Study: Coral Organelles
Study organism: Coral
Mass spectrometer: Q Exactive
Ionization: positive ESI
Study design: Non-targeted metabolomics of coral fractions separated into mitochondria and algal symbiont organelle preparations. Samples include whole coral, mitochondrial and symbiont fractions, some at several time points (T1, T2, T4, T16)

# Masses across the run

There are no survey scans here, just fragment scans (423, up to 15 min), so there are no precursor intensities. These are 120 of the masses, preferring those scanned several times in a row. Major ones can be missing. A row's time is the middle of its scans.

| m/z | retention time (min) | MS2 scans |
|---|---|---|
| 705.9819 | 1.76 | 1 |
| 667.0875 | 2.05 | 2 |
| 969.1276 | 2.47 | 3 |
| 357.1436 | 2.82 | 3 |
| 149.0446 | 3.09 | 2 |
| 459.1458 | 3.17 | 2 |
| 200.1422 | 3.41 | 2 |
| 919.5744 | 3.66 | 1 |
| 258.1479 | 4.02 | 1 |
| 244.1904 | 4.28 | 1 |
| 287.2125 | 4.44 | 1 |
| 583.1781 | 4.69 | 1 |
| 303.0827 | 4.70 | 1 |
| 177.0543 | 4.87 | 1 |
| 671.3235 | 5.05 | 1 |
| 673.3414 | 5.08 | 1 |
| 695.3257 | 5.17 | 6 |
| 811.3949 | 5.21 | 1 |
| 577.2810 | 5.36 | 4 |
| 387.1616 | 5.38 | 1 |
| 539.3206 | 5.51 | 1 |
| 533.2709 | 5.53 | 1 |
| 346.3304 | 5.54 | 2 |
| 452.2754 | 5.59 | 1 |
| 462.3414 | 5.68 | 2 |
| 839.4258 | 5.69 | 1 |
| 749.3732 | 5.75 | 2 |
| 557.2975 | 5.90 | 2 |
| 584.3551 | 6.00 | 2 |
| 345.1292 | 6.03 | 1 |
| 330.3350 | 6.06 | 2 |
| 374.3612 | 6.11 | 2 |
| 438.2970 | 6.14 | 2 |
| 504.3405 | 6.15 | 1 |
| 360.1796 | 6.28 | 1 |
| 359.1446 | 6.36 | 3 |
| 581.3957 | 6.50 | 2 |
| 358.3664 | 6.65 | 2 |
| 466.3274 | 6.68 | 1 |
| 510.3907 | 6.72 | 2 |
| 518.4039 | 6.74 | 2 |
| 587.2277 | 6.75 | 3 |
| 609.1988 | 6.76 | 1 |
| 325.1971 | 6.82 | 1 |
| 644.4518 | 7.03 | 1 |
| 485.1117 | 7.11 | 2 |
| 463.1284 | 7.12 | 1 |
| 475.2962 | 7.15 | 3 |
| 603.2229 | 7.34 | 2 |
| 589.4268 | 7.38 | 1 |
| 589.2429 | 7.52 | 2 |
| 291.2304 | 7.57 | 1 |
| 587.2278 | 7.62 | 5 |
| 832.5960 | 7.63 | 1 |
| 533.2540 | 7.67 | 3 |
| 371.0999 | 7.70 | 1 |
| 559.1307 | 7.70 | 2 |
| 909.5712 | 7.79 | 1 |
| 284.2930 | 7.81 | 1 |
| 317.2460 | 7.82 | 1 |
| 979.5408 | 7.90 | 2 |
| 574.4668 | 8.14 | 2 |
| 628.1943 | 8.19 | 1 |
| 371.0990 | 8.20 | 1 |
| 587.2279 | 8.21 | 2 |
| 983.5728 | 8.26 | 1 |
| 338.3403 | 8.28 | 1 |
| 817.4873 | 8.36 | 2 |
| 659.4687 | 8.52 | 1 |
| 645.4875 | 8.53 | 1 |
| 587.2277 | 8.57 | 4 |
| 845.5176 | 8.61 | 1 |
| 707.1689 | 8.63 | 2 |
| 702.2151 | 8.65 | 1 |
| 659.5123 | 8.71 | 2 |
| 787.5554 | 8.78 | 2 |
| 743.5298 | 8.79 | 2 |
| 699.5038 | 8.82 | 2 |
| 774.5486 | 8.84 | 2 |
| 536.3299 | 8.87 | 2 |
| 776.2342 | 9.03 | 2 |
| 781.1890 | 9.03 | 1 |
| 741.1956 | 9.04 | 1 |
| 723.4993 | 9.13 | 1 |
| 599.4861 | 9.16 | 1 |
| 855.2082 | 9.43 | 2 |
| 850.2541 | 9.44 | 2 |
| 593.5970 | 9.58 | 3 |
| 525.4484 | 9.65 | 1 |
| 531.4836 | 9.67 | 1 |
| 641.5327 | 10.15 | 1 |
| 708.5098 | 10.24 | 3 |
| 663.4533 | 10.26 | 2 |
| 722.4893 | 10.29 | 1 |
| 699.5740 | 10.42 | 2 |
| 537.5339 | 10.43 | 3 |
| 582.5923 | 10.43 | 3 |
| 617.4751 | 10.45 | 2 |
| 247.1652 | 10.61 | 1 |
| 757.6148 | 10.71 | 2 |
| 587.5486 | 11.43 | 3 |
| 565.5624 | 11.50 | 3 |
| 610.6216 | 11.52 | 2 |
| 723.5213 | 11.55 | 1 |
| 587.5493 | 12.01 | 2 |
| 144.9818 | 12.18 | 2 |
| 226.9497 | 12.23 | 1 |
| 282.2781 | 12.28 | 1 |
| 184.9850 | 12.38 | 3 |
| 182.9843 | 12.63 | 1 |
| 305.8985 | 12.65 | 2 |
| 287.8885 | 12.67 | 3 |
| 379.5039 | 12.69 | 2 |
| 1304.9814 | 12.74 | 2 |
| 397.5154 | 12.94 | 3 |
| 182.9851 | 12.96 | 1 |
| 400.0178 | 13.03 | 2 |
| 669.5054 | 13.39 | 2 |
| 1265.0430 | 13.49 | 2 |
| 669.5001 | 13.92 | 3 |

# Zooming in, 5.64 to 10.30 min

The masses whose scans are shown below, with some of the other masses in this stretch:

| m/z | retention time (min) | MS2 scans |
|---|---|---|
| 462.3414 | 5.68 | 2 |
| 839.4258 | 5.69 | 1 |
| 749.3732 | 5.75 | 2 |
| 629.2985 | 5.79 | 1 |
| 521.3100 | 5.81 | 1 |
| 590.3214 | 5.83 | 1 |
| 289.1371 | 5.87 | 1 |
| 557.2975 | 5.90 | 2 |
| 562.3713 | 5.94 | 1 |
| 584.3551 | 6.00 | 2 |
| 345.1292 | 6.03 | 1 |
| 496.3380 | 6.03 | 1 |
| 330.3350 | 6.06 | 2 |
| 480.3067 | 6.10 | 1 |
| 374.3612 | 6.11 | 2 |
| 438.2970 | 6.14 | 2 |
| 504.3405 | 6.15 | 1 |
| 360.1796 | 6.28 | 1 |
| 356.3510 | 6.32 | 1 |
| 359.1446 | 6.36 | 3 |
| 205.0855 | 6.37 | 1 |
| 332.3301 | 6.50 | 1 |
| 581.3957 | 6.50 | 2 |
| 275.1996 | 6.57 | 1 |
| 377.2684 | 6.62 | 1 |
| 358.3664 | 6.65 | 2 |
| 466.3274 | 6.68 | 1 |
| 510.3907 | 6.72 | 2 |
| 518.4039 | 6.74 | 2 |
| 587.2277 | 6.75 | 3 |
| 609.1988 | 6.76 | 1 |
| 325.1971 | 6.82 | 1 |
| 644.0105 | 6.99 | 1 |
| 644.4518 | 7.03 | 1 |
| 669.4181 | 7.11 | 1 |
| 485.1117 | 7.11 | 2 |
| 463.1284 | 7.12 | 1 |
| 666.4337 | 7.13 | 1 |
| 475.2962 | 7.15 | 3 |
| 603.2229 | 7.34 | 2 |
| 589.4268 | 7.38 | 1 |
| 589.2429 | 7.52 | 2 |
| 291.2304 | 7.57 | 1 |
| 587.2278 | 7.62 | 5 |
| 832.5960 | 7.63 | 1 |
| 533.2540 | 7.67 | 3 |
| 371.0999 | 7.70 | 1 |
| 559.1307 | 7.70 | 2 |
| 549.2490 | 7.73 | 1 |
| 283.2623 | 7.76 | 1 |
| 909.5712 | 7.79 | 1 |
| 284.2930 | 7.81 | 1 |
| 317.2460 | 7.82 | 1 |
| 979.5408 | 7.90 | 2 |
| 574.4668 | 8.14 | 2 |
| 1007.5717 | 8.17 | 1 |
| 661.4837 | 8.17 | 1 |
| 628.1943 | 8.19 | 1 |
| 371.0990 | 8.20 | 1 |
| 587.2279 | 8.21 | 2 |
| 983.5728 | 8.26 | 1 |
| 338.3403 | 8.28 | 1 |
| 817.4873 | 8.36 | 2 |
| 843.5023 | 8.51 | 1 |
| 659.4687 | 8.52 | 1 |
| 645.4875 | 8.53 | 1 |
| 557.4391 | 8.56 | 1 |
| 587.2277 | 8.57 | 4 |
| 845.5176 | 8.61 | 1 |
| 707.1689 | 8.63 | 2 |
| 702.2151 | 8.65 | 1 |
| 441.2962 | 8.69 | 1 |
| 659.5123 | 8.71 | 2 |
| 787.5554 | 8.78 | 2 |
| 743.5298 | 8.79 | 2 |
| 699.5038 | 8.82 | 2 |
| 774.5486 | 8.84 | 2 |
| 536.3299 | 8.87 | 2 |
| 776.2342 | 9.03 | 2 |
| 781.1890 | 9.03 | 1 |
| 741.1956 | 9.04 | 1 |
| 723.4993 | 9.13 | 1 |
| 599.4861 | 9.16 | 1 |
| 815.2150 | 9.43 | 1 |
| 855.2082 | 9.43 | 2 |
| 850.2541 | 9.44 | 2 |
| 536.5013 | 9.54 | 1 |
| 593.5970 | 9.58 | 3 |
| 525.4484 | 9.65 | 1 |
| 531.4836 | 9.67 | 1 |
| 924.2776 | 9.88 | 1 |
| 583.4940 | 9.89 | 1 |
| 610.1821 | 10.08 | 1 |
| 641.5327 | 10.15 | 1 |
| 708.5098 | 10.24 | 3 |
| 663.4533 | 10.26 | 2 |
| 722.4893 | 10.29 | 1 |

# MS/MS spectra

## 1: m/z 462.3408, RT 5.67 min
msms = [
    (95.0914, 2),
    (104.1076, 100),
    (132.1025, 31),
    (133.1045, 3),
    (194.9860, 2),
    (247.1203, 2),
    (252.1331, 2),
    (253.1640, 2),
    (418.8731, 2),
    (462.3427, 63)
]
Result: Formula candidates: C28H48NO2S+, score 0.61. Top candidate: [M+H]+ of C28H47NO2S. If C28H48NO2S+: peaks explained: 132.1025 C6H14NO2+, 104.1076 C5H14NO+.

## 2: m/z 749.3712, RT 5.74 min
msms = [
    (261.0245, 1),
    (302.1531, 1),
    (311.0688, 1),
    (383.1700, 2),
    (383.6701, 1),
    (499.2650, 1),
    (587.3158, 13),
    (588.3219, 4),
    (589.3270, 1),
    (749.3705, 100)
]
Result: Best ion formula, uncertain: C37H58NaO14+. A better scan would help confirm this.

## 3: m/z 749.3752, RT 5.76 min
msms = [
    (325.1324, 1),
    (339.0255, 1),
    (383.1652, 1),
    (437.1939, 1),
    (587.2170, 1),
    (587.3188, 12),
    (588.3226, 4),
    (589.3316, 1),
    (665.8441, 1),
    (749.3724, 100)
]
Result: Best ion formula, uncertain: C37H58NaO14+. A better scan would help confirm this. Confidence 0.73.
Peak assignments: 383.1652: C26H23O3+; 437.1939: C24H30NaO6+; 587.3188: C31H48NaO9+; 749.3724: C37H58NaO14+ (precursor)

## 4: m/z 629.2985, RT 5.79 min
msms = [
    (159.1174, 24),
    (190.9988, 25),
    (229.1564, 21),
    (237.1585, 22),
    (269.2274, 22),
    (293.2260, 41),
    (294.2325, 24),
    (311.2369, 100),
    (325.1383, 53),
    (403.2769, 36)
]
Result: By mass alone: 159.1174 C12H15+.

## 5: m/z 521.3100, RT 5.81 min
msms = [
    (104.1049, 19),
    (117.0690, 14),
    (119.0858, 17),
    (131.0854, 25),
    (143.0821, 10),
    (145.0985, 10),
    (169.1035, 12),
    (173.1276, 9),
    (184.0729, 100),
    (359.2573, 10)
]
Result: By mass alone: 143.0821 C6H11N2O2+, 131.0854 C10H11+, 119.0858 C9H11+.

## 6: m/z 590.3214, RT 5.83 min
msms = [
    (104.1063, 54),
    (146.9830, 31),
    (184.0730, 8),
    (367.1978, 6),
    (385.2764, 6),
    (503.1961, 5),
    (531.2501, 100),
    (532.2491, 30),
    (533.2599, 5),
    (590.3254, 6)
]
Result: Likely the lipid LPC 22:6 (C30H50NO7P, [M+Na]+). Another ion of the same compound would help confirm this. Confidence 0.79.
Peak assignments: 104.1063: C5H14NO+; 531.2501: C27H41NaO7P+ loss of C3H9N; 590.3254: C30H50NNaO7P+ (precursor)

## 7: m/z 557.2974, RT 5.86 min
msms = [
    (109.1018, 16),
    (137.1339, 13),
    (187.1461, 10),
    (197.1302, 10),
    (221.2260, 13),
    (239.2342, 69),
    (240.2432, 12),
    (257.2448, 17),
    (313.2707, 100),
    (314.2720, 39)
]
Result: Best ion formula, uncertain: C25H49O11S+. A better scan would help confirm this.

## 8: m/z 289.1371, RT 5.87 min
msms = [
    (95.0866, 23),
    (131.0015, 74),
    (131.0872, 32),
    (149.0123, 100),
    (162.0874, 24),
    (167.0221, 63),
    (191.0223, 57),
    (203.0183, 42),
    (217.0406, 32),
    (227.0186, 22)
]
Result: Unknown.

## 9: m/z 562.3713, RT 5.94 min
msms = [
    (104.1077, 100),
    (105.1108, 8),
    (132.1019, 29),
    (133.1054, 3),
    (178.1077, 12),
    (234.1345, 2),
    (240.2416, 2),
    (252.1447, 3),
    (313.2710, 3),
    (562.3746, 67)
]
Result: [M+H]+ of C32H51NO7; probably LDGCC 22:6, CCC=CCC=CCC=CCC=CCC=CCC=CCCC(=O)OCC(O)COC(OCC[N+](C)(C)C)C(=O)[O-] or a near isomer. Confidence 0.79.
Peak assignments: 104.1077: C5H14NO+; 132.1019: C6H14NO2+; 178.1077: C7H16NO4+; 562.3746: C32H52NO7+ (precursor)

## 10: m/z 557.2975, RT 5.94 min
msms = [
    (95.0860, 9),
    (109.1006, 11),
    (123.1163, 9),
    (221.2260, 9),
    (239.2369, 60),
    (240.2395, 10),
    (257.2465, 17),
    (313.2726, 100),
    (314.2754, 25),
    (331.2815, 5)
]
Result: Ion formula C25H49O11S+; adduct and structure open.

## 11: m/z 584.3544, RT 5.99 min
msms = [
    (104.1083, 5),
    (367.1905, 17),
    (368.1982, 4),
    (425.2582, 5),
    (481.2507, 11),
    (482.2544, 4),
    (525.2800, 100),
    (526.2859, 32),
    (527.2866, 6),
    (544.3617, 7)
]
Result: Appears at about the same time as scan 9, and together they fit one molecule, C32H51NO7, as [M+H]+ there and [M+Na]+ here. So this ion is probably C32H51NNaO7+.

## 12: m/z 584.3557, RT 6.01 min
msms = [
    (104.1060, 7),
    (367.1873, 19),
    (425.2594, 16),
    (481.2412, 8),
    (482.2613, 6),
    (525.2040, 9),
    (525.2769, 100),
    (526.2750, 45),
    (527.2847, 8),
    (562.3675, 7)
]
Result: Elutes with scan 9, and together they fit one molecule, C32H51NO7, as [M+H]+ there and [M+Na]+ here. So this ion is probably C32H51NNaO7+.

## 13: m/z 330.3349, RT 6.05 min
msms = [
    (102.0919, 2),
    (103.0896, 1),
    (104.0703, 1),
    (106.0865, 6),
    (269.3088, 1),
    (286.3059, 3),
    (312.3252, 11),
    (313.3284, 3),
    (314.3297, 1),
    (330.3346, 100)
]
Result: Losses from the precursor: H2O to 312.3252. By mass alone: 106.0865 C4H12NO2+, 102.0919 C5H12NO+.

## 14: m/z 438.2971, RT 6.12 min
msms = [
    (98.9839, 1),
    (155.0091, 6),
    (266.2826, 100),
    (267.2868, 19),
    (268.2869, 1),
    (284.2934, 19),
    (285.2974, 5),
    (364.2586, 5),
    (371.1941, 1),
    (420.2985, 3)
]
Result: Best ion formula, uncertain: C21H45NO6P+. A better scan would help confirm this.

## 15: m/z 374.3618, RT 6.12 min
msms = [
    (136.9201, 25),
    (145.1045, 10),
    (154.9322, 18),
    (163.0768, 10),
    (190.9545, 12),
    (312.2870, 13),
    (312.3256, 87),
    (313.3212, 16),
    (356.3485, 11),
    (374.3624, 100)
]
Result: Best ion formula, uncertain: C22H48NO3+. A better scan would help confirm this.

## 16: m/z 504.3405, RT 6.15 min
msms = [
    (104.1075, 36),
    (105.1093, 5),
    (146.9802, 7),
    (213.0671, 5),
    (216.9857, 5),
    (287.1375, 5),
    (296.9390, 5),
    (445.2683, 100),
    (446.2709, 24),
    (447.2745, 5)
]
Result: A weak lead: LPC O-16:0, C24H52NO6P, [M+Na]+. Confidence 0.61.
Peak assignments: 104.1075: C5H14NO+; 287.1375: C12H25NaO4P+; 445.2683: C21H43NaO6P+ loss of C3H9N

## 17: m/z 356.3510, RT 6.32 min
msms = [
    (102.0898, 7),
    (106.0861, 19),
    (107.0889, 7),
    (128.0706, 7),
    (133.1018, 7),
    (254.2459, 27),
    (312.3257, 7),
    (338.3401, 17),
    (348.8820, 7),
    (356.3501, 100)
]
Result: Losses from the precursor: H2O to 338.3401. By mass alone: 133.1018 C10H13+, 128.0706 C6H10NO2+, 106.0861 C4H12NO2+.

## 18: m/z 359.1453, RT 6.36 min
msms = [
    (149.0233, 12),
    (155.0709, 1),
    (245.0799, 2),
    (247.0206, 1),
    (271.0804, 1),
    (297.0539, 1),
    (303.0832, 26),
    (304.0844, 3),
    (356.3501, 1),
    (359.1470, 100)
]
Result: Formula candidates: C15H23N2O8+, score 0.65. If C15H23N2O8+: fragments: 303.0832 C11H15N2O8+, 247.0206 C7H7N2O8+, 155.0709 C8H11O3+, 149.0233 C8H5O3+. Losses from the precursor: C4H8 to 303.0832.

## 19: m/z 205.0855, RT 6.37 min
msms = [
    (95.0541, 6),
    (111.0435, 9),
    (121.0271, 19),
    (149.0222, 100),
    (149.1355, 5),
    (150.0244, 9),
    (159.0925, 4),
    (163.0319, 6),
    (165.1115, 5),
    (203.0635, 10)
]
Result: Ion formula C12H13O3+; adduct and structure open. A better scan would help confirm this.

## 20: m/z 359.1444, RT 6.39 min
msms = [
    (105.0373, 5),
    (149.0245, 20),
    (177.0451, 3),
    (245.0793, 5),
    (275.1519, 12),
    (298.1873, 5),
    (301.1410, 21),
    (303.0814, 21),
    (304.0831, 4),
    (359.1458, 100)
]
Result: Losses from the precursor: C4H8 to 303.0814.

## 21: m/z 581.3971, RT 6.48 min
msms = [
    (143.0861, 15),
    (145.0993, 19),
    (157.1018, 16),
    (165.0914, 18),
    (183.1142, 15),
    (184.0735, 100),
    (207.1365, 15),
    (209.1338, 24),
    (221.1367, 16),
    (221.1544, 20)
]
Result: By mass alone: 165.0914 C10H13O2+, 157.1018 C12H13+, 143.0861 C11H11+.

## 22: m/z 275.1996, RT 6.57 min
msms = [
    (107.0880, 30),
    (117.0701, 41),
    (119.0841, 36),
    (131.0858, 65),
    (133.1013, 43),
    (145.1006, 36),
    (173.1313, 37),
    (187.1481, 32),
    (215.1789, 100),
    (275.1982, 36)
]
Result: Losses from the precursor: C2H4O2 to 215.1789. By mass alone: 133.1013 C10H13+, 131.0858 C10H11+, 117.0701 C9H9+.

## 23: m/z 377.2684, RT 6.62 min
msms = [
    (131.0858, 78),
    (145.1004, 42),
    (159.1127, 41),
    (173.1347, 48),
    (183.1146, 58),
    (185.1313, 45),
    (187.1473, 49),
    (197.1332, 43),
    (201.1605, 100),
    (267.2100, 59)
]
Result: Ion formula C23H37O4+; adduct and structure open. A better scan would help confirm this.

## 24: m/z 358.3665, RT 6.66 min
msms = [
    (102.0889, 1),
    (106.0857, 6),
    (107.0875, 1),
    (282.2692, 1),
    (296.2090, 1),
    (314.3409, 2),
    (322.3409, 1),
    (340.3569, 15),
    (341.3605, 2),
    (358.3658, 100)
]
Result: Losses from the precursor: H2O to 340.3569. By mass alone: 106.0857 C4H12NO2+.

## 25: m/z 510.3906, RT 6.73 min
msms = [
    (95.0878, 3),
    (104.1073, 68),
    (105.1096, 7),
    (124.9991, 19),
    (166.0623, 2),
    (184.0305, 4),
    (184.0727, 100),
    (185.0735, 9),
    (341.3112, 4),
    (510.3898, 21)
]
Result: Likely the lipid LPC O-18:0 (C26H56NO6P, [M+H]+). Confidence 0.75.
Peak assignments: 104.1073: C5H14NO+; 124.9991: C2H6O4P+; 184.0727: C5H15NO4P+; 510.3898: C26H57NO6P+ (precursor)

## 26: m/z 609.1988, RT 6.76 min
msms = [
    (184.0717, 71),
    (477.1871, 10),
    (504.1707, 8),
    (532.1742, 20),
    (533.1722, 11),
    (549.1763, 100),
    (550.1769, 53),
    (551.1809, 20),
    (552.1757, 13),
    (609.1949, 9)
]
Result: Formula candidates: C28H32F3N4O6S+, score 0.13. Losses from the precursor: C2H4O2 to 549.1763.

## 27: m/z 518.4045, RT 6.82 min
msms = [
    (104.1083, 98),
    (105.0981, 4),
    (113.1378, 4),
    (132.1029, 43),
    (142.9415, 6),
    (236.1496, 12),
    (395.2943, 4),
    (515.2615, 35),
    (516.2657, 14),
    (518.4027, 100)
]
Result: Best ion formula, uncertain: C28H56NO7+. A better scan would help confirm this.

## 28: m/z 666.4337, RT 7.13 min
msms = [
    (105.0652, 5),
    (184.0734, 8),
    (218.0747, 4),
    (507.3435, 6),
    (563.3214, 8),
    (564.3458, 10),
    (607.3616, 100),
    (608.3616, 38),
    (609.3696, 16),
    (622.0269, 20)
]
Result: [M+Na]+ of C38H61NO7; a weak lead is CCC=CCC=CCC=CCC=CCC=CCC=CCC=CCCCCCC(=O)OCC(O)COC(OCC[N+](C)(C)C)C(=O)[O-] or something close to it. Another ion of the same compound would help confirm this. Confidence 0.70.
Peak assignments: 507.3435: C31H48NaO4+; 607.3616: C35H52NaO7+ loss of C3H9N

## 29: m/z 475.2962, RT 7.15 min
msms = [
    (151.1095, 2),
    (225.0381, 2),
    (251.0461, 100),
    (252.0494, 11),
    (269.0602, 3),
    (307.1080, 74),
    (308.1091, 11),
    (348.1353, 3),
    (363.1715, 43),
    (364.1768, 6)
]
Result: Tentatively bis(2,4-ditert-butylphenyl) hydrogen phosphate, CC(C)(C)c1ccc(OP(=O)(O)Oc2ccc(C(C)(C)C)cc2C(C)(C)C)c(C(C)(C)C)c1 (C28H43O4P, [M+H]+). Confidence 0.51. Likely class: Organic phosphoric acids and derivatives. A better scan would help confirm this.
Candidates for C28H43O4P [M+H]+, with the chance of each: bis(2,4-ditert-butylphenyl) hydrogen phosphate, CC(C)(C)c1ccc(OP(=O)(O)Oc2ccc(C(C)(C)C)cc2C(C)(C)C)c(C(C)(C)C)c1 (0.51); other (0.49)
Peak assignments: 251.0461: C12H12O4P+; 363.1715: C20H28O4P+

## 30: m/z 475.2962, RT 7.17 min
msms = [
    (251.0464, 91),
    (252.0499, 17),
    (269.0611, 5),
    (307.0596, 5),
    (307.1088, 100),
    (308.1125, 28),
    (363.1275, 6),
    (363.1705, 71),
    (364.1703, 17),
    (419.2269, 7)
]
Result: Likely formula C28H43O4P ([M+H]+, ion C28H44O4P+). Confidence 0.88. Likely class: Organic phosphoric acids and derivatives.
Peak assignments: 251.0464: C12H12O4P+; 307.1088: C16H20O4P+

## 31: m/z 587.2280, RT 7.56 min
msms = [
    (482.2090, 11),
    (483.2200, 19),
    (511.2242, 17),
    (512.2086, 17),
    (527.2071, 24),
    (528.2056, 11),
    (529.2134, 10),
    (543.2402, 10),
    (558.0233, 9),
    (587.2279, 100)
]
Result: Losses from the precursor: C2H4O2 to 527.2071.

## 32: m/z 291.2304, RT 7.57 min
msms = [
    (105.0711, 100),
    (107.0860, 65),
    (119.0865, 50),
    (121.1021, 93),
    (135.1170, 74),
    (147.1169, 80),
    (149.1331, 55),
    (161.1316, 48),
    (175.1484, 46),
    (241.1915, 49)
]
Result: Best ion formula, uncertain: C19H31O2+. Confidence 0.80.
Peak assignments: 107.0860: C8H11+; 119.0865: C9H11+; 121.1021: C9H13+; 135.1170: C10H15+; 147.1169: C11H15+; 149.1331: C11H17+; 175.1484: C13H19+

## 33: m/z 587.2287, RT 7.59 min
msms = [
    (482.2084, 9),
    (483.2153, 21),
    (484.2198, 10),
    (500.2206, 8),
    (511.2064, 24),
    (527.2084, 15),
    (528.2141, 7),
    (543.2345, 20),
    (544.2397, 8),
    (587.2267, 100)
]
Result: Losses from the precursor: C2H4O2 to 527.2084.

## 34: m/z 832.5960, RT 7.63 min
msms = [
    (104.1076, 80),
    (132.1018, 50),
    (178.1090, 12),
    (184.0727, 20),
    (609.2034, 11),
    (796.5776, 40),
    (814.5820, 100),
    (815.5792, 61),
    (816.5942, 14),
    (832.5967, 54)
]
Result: By mass alone: 132.1018 C6H14NO2+, 104.1076 C5H14NO+. Often a marker: 104.1076 (choline); isomers are possible.

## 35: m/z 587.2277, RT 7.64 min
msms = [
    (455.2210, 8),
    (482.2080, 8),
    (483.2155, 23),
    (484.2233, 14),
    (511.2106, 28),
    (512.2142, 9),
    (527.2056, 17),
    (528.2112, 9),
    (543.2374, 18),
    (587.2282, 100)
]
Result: Losses from the precursor: CO2 to 543.2374, C2H4O2 to 527.2056.

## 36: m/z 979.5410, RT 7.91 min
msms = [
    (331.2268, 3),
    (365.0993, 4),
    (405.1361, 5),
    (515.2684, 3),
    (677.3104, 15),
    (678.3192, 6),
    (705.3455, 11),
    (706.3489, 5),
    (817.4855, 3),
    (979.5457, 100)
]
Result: Losses from the precursor: C6H10O5 to 817.4855.

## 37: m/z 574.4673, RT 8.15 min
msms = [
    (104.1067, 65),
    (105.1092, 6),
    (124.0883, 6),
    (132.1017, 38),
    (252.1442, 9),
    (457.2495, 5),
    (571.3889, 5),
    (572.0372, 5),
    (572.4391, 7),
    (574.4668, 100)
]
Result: Likely formula C32H63NO7 ([M+H]+, ion C32H64NO7+). Confidence 0.76. Likely class: Organonitrogen compounds. A better scan would help confirm this.
Candidates for C32H63NO7 [M+H]+, with the chance of each: CCCCCCCCCCCCCCCCCCCCCC(=O)OCC(O)COC(OCC[N+](C)(C)C)C(=O)[O-] (0.43); other (0.57)
Peak assignments: 104.1067: C5H14NO+; 132.1017: C6H14NO2+; 252.1442: C10H22NO6+; 574.4668: C32H64NO7+ (precursor)

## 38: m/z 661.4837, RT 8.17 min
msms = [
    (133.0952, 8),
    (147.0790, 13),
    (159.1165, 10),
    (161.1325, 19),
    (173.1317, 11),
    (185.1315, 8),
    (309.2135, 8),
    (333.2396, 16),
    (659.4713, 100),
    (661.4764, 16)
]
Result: By mass alone: 161.1325 C12H17+, 159.1165 C12H15+.

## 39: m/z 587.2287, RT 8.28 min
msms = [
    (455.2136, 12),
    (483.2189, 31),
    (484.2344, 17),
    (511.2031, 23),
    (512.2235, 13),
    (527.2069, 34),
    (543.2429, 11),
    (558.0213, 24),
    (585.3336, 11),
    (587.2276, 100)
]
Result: Losses from the precursor: C2H4O2 to 527.2069.

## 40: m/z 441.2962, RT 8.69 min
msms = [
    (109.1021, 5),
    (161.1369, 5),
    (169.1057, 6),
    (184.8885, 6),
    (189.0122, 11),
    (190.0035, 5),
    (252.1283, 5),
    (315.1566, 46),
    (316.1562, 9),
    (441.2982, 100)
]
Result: Ion formula C26H42NaO4+; adduct and structure open. A better scan would help confirm this.

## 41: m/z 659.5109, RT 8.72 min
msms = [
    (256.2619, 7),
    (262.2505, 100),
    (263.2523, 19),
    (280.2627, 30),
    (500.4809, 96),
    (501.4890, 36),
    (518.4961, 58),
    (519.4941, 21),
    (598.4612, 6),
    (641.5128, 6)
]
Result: Ion formula C36H72N2O6P+; adduct and structure open.

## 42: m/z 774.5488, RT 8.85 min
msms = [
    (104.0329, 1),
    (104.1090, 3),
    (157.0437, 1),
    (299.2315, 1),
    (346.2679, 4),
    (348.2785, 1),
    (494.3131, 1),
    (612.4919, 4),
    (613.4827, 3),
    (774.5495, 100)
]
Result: Best ion formula, uncertain: C43H77NNaO9+. A better scan would help confirm this.

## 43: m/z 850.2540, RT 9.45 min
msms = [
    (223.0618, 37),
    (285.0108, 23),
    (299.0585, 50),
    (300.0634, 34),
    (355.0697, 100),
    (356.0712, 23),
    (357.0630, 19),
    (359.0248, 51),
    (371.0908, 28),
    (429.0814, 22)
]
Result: Likely siloxane background ion. Confidence 0.95.

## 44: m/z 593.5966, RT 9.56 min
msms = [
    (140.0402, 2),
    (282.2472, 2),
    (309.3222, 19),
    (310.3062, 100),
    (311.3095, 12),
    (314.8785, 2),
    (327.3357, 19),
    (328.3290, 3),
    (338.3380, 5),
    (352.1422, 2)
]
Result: Best ion formula, uncertain: C38H77N2O2+. A better scan would help confirm this. Much of the strong signal is not assigned to this ion.

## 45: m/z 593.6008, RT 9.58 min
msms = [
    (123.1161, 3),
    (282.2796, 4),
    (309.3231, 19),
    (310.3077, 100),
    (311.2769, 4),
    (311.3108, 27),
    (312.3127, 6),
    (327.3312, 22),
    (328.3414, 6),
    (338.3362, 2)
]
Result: Best ion formula, uncertain: C38H77N2O2+. A better scan would help confirm this.

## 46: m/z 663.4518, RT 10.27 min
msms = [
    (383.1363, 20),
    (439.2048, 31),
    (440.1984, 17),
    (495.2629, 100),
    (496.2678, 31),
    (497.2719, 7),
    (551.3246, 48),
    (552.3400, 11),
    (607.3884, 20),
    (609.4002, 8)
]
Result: Best ion formula, uncertain: C42H64O4P+. A better scan would help confirm this.

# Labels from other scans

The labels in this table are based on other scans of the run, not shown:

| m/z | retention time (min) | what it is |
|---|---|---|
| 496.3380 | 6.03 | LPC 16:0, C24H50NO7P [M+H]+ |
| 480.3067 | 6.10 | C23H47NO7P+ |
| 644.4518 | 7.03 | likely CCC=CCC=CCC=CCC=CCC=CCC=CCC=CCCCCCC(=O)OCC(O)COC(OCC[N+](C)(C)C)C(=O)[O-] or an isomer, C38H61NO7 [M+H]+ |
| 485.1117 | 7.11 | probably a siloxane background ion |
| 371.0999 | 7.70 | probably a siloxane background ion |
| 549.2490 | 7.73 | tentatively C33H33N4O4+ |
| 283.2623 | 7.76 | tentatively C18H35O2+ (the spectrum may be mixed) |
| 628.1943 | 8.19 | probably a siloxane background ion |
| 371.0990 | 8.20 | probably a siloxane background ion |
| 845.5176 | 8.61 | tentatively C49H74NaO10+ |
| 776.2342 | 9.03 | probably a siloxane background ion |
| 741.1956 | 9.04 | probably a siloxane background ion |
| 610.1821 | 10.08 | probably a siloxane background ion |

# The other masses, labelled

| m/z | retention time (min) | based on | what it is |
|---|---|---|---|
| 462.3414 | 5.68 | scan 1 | unknown |
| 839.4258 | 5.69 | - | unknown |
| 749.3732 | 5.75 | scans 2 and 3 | tentatively C37H58NaO14+ |
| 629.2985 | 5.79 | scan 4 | unknown |
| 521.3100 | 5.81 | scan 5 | unknown |
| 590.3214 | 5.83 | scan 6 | likely LPC 22:6, C30H50NO7P [M+Na]+ |
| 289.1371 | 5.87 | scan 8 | unknown |
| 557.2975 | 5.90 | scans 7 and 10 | tentatively C25H49O11S+ |
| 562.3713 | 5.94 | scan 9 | likely LDGCC 22:6 or an isomer, C32H51NO7 [M+H]+ |
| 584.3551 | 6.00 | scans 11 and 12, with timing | probably [M+Na]+ of the molecule that gives 562.3713 (likely LDGCC 22:6 or an isomer) |
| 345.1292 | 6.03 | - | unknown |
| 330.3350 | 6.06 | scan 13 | unknown |
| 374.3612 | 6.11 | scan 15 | tentatively C22H48NO3+ |
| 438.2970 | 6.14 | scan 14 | tentatively C21H45NO6P+ |
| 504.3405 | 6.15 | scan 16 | tentatively LPC O-16:0, C24H52NO6P [M+Na]+ |
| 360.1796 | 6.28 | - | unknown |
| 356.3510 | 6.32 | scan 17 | unknown |
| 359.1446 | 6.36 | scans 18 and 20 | unknown |
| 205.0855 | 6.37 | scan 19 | probably C12H13O3+ |
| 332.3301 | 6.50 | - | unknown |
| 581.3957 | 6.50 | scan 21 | unknown |
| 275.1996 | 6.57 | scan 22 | unknown |
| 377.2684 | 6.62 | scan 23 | probably C23H37O4+ |
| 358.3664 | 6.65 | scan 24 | unknown |
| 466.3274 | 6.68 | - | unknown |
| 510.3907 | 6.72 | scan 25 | likely LPC O-18:0, C26H56NO6P [M+H]+ |
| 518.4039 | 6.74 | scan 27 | tentatively C28H56NO7+ |
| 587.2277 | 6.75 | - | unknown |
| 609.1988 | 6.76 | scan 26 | unknown |
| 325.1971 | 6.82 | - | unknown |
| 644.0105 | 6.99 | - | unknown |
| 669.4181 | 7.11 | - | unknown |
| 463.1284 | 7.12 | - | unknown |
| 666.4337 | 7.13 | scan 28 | tentatively CCC=CCC=CCC=CCC=CCC=CCC=CCC=CCCCCCC(=O)OCC(O)COC(OCC[N+](C)(C)C)C(=O)[O-] or an isomer, C38H61NO7 [M+Na]+ |
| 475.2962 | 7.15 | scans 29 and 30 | tentatively bis(2,4-ditert-butylphenyl) hydrogen phosphate, C28H43O4P [M+H]+, usually a lab contaminant |
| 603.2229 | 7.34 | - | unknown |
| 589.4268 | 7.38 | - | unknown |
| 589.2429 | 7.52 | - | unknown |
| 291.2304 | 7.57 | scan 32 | tentatively C19H31O2+ |
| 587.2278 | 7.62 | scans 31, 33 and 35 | unknown |
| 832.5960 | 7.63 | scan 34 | unknown |
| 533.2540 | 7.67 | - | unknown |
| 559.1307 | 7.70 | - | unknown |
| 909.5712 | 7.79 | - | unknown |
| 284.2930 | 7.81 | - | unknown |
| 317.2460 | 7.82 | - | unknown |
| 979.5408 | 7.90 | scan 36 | unknown |
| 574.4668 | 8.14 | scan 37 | probably C32H63NO7 [M+H]+ |
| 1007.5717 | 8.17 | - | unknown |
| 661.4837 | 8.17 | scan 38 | unknown |
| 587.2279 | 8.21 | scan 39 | unknown |
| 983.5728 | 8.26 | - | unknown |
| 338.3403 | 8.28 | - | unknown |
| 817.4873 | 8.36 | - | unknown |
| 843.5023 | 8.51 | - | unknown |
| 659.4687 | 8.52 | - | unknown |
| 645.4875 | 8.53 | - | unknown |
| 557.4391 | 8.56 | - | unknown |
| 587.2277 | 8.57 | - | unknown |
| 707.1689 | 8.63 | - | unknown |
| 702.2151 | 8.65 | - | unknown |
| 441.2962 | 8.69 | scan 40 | probably C26H42NaO4+ |
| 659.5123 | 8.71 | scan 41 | probably C36H72N2O6P+ |
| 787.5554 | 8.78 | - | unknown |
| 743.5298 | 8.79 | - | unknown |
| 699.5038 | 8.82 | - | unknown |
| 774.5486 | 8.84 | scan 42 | tentatively C43H77NNaO9+ |
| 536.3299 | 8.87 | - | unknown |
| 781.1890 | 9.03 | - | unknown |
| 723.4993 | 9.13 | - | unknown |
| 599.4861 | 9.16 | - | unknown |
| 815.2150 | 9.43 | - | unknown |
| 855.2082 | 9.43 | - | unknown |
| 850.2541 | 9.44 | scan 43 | probably a siloxane background ion |
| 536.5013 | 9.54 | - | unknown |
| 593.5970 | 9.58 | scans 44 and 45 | tentatively C38H77N2O2+ (the spectrum may be mixed) |
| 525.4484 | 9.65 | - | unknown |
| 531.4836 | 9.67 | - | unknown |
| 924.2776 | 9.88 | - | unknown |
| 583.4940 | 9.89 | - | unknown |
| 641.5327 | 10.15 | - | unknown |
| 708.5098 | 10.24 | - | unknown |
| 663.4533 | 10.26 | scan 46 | tentatively C42H64O4P+ |
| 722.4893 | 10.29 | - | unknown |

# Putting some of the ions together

- At 5.94 min, 2 masses probably come from one molecule, likely LDGCC 22:6 or an isomer (C32H51NO7): 562.3713 [M+H]+ and 584.3551 [M+Na]+.